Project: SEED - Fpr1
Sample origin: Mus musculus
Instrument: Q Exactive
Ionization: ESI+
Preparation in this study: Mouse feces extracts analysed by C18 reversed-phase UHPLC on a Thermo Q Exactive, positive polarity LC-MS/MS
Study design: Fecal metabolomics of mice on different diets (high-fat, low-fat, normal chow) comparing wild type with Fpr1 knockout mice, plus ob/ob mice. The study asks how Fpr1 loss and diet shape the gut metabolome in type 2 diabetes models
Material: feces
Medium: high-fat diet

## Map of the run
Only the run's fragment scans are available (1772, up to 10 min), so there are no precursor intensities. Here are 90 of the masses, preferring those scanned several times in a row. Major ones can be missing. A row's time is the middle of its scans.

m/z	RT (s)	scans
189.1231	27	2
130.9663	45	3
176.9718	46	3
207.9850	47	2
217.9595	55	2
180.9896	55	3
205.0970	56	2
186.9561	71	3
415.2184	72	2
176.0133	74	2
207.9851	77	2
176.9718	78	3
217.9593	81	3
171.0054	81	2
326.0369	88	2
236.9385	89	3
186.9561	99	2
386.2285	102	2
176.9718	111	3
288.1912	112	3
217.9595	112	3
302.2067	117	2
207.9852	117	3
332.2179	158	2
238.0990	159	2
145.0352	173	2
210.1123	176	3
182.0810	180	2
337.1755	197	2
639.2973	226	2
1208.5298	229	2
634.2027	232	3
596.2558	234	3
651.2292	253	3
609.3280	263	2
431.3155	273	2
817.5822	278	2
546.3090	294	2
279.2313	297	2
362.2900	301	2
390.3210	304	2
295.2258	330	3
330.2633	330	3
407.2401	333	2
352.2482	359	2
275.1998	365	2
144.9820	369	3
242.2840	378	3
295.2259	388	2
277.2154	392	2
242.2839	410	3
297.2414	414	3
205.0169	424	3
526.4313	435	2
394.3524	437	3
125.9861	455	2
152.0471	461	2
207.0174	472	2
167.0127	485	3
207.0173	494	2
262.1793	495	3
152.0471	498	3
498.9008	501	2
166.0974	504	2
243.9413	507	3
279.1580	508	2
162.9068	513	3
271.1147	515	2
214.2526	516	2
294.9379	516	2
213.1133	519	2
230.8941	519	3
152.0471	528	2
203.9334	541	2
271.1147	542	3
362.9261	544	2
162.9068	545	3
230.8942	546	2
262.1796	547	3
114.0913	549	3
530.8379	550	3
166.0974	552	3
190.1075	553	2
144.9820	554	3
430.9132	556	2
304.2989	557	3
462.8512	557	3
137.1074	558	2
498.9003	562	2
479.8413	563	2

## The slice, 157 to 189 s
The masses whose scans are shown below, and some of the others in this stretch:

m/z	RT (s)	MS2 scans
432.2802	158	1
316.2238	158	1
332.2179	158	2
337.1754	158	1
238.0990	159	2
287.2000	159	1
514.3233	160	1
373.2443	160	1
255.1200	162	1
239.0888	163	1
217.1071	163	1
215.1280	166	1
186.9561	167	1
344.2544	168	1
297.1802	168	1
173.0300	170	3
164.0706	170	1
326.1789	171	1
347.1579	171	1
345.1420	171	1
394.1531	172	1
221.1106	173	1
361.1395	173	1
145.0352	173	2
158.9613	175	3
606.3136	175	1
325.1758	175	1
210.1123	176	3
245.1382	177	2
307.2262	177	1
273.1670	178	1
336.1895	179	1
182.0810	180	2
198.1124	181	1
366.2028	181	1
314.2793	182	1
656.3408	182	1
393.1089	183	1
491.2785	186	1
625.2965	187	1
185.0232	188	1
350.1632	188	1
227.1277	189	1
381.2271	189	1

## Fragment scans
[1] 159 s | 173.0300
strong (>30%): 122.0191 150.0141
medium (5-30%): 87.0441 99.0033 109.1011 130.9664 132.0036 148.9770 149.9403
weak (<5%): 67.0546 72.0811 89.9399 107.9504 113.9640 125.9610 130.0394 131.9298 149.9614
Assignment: Likely inorganic or metal-containing ion. A better scan would help confirm this. Estimated probability 0.78.

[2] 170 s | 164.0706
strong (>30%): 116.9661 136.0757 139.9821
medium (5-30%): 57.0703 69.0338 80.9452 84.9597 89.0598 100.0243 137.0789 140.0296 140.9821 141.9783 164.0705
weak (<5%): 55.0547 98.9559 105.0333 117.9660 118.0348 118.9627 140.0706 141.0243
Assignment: The ion is C9H10NO2+. This ion alone may not settle the call. Some main peaks are unassigned, so the spectrum may be mixed.

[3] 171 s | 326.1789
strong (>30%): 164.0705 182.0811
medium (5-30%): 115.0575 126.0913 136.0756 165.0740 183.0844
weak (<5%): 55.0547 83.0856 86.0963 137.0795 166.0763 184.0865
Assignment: Formula candidates: C17H28NO3S+ 0.51. The first would be C17H27NO3S as [M+H]+. Under C17H28NO3S+: assigned product ions: 182.0811 C9H12NO3+, 164.0705 C9H10NO2+, 136.0756 C8H10NO+, 126.0913 C7H12NO+, 115.0575 C6H11S+, 83.0856 C6H11+. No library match.

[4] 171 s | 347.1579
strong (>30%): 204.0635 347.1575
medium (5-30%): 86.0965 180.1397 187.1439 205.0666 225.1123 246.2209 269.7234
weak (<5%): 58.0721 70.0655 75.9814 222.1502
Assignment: Small ions: 86.0965 C5H12N+, 70.0655 C4H8N+. Commonly read as 86.0965 (leucine or isoleucine immonium), though other structures fit. No formula scored well. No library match.

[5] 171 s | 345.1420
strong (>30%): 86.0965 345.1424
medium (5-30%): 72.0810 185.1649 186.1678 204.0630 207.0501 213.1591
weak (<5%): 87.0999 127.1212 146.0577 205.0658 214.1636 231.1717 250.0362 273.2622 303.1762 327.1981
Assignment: Tentative composition C14H17N8O3+. May be an in-source fragment. Estimated probability 0.84.
Assigned peaks:
  72.0810 C4H10N+
  86.0965 C5H12N+
  204.0630 C7H6N7O+
  345.1424 C14H17N8O3+ precursor

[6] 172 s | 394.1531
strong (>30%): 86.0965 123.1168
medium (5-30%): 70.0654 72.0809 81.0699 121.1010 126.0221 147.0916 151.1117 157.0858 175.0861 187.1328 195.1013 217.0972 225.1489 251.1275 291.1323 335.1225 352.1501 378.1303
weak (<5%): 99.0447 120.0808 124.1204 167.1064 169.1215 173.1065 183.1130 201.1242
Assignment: Tentative composition C16H28NO8S+. Estimated probability 0.56.
Assigned peaks:
  70.0654 C4H8N+
  72.0809 C4H10N+
  81.0699 C6H9+
  86.0965 C5H12N+
  121.1010 C9H13+
  123.1168 C9H15+
  126.0221 C2H8NO3S+
  151.1117 C10H15O+
  157.0858 C8H13O3+
  169.1215 C10H17O2+
  187.1328 C10H19O3+
  195.1013 C11H15O3+
  225.1489 C13H21O3+
  251.1275 C14H19O4+

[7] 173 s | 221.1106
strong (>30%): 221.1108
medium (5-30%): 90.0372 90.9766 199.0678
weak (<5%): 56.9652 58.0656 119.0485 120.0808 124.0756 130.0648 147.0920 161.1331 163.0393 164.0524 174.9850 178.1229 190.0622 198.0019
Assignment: [M+H]+ of C12H16N2S; best candidate, uncertain: Xylazine, Cc1cccc(C)c1NC1=NCCCS1.

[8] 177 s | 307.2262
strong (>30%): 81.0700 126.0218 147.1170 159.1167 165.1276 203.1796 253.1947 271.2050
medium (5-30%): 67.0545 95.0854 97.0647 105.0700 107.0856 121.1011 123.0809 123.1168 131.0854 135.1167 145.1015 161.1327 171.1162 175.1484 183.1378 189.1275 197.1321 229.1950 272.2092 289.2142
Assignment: C19H31O3+; most likely C19H30O3 as [M+H]+. No structure assigned. Estimated probability 0.79.
Assigned peaks:
  67.0545 C5H7+
  81.0700 C6H9+
  95.0854 C7H11+
  97.0647 C6H9O+
  105.0700 C8H9+
  107.0856 C8H11+
  121.1011 C9H13+
  123.0809 C8H11O+
  123.1168 C9H15+
  131.0854 C10H11+
  135.1167 C10H15+
  145.1015 C11H13+
  147.1170 C11H15+
  159.1167 C12H15+
  161.1327 C12H17+
  165.1276 C11H17O+
  175.1484 C13H19+
  183.1378 C11H19O2+
  189.1275 C13H17O+
  203.1796 C15H23+
  229.1950 C17H25+ (C2H6O3 lost)
  253.1947 C19H25+ (3 H2O lost)
  271.2050 C19H27O+ (2 H2O lost)
Structure candidates for C19H30O3 [M+H]+, most likely first:
  CC12CC(O)C3C(CCC4CC(O)CCC43C)C1CCC2=O: 8%
  Androstenetriol, CC12CCC(O)CC1=CCC1C2CCC2(C)C(O)C(O)CC12: 8%
  beta-AET, CC12CCC(O)CC1=CC(O)C1C2CCC2(C)C(O)CCC12: 5%
  other: 79%

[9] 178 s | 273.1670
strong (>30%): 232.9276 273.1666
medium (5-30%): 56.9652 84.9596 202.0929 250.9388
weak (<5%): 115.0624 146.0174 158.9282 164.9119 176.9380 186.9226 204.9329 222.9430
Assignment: Likely inorganic or metal-containing ion. Estimated probability 0.80.

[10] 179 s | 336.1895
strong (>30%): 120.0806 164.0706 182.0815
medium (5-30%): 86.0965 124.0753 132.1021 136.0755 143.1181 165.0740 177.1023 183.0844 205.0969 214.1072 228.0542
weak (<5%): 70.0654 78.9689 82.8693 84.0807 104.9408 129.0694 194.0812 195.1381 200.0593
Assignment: [M+H]+ of C17H25N3O4; a weak lead is Gly-Leu-Phe, CC(C)CC(NC(=O)CN)C(=O)NC(Cc1ccccc1)C(=O)O or something close to it. Estimated probability 0.51.
Assigned peaks:
  70.0654 C4H8N+
  84.0807 C5H10N+
  86.0965 C5H12N+
  120.0806 C8H10N+
  124.0753 C7H10NO+
  132.1021 C6H14NO2+
  136.0755 C8H10NO+
  143.1181 C7H15N2O+
  164.0706 C9H10NO2+
  177.1023 C10H13N2O+
  182.0815 C9H12NO3+
  194.0812 C10H12NO3+
  195.1381 C12H19O2+
  205.0969 C11H13N2O2+
  214.1072 C10H16NO4+
Structure candidates for C17H25N3O4 [M+H]+, most likely first:
  Gly-Leu-Phe, CC(C)CC(NC(=O)CN)C(=O)NC(Cc1ccccc1)C(=O)O: 13%
  Leu-Gly-Phe, CC(C)CC(N)C(=O)NCC(=O)NC(Cc1ccccc1)C(=O)O: 4%
  Gly-Ile-Phe, CCC(C)C(NC(=O)CN)C(=O)NC(Cc1ccccc1)C(=O)O: 4%
  other: 79%

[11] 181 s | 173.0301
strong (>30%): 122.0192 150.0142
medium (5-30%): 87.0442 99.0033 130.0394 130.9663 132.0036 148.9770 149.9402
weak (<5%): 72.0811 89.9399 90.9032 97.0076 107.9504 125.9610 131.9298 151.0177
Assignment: Likely inorganic or metal-containing ion. A better scan would help confirm this. Estimated probability 0.78.

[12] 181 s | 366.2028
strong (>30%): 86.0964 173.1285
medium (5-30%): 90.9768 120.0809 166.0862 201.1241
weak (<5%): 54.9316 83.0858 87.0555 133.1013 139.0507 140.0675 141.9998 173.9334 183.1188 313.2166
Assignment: [M+H]+ of C18H27N3O5; a weak lead is Ser-Leu-Phe, CC(C)CC(NC(=O)C(N)CO)C(=O)NC(Cc1ccccc1)C(=O)O or something close to it. Estimated probability 0.53.
Assigned peaks:
  86.0964 C5H12N+
  120.0809 C8H10N+
  166.0862 C9H12NO2+
  173.1285 C8H17N2O2+
  201.1241 C9H17N2O3+
Structure candidates for C18H27N3O5 [M+H]+, most likely first:
  Ser-Leu-Phe, CC(C)CC(NC(=O)C(N)CO)C(=O)NC(Cc1ccccc1)C(=O)O: 26%
  Ser-Ile-Phe, CCC(C)C(NC(=O)C(N)CO)C(=O)NC(Cc1ccccc1)C(=O)O: 7%
  other: 67%

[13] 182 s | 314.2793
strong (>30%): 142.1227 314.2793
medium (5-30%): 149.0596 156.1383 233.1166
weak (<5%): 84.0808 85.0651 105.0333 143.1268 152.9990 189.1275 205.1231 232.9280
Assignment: Small ions: 156.1383 C9H18NO+, 142.1227 C8H16NO+. Formula candidates: C17H36N3O2+ 0.48. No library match.

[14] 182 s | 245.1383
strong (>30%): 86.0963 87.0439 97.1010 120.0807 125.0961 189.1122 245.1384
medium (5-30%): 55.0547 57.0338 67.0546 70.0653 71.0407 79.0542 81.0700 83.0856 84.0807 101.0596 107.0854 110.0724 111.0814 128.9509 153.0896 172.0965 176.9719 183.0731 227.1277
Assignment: Mass differences fit H2O to 227.1277, C6H10O5 to 83.0856. Small ions: 125.0961 C8H13O+, 120.0807 C8H10N+, 107.0854 C8H11+, 101.0596 C5H9O2+, 97.1010 C7H13+, 87.0439 C4H7O2+, 86.0963 C5H12N+, 84.0807 C5H10N+, 83.0856 C6H11+, 81.0700 C6H9+, 79.0542 C6H7+, 70.0653 C4H8N+, 67.0546 C5H7+, 57.0338 C3H5O+, 55.0547 C4H7+. Commonly read as 120.0807 (phenylalanine immonium), 86.0963 (leucine or isoleucine immonium), though other structures fit. No formula scored well. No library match.

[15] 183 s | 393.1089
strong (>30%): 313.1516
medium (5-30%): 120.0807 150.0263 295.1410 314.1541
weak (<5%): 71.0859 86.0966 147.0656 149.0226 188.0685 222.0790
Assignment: Mass differences fit SO3 to 313.1516. Small ions: 120.0807 C8H10N+. No formula scored well. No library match.

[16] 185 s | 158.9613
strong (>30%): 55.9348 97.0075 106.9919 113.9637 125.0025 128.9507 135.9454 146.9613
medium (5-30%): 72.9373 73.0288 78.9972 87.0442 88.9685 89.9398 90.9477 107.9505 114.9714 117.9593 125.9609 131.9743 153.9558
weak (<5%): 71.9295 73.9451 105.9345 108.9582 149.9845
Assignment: Likely salt cluster ion. Estimated probability 0.80.

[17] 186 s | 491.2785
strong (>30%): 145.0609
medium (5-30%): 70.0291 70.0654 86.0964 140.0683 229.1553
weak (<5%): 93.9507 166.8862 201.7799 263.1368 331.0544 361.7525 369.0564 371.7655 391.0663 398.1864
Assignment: Small ions: 145.0609 C5H9N2O3+, 86.0964 C5H12N+, 70.0654 C4H8N+, 70.0291 C3H4NO+. Commonly read as 70.0654 (proline immonium), though other structures fit. No formula scored well. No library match.

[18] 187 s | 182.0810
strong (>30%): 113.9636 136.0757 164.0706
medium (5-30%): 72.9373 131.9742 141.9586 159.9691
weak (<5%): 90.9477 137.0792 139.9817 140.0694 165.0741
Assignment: C9H12NO3+; most likely C9H11NO3 as [M+H]+. No structure assigned. Estimated probability 0.90.
Assigned peaks:
  136.0757 C8H10NO+ (CH2O2 lost)
  164.0706 C9H10NO2+ (H2O lost)

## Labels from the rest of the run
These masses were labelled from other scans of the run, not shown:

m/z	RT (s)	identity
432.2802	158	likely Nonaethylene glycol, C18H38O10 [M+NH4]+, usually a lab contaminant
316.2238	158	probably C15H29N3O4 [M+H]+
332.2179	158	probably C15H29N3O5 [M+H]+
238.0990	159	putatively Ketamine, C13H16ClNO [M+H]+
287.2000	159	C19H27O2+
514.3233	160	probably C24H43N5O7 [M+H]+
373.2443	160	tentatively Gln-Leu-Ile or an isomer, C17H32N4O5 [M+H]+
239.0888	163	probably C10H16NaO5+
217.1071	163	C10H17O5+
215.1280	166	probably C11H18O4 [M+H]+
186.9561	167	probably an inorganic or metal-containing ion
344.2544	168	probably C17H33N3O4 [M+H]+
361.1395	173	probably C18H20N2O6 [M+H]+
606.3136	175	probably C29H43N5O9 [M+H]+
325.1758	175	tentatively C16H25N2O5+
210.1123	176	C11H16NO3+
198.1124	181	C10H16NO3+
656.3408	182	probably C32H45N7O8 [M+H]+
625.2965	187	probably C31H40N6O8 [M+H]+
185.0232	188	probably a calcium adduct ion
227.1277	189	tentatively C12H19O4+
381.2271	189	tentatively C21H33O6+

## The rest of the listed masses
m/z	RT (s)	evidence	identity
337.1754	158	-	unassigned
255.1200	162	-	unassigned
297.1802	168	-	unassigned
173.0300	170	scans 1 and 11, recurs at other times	probably an inorganic or metal-containing ion (perhaps background, or a peak's tail)
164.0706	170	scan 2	probably C9H10NO2+ (the spectrum may be mixed)
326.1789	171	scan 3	unassigned
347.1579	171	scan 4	unassigned
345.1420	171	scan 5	tentatively C14H17N8O3+
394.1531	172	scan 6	tentatively C16H28NO8S+
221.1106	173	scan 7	tentatively Xylazine, C12H16N2S [M+H]+
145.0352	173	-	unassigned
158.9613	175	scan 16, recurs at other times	probably a salt cluster ion (perhaps background, or a peak's tail)
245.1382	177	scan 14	unassigned
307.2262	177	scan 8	probably C19H30O3 [M+H]+
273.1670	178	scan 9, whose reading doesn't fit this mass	unassigned
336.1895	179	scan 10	tentatively Gly-Leu-Phe or an isomer, C17H25N3O4 [M+H]+
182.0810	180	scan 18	probably C9H11NO3 [M+H]+
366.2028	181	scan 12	tentatively Ser-Leu-Phe or an isomer, C18H27N3O5 [M+H]+
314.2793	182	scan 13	unassigned
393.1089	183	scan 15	unassigned
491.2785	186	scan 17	unassigned
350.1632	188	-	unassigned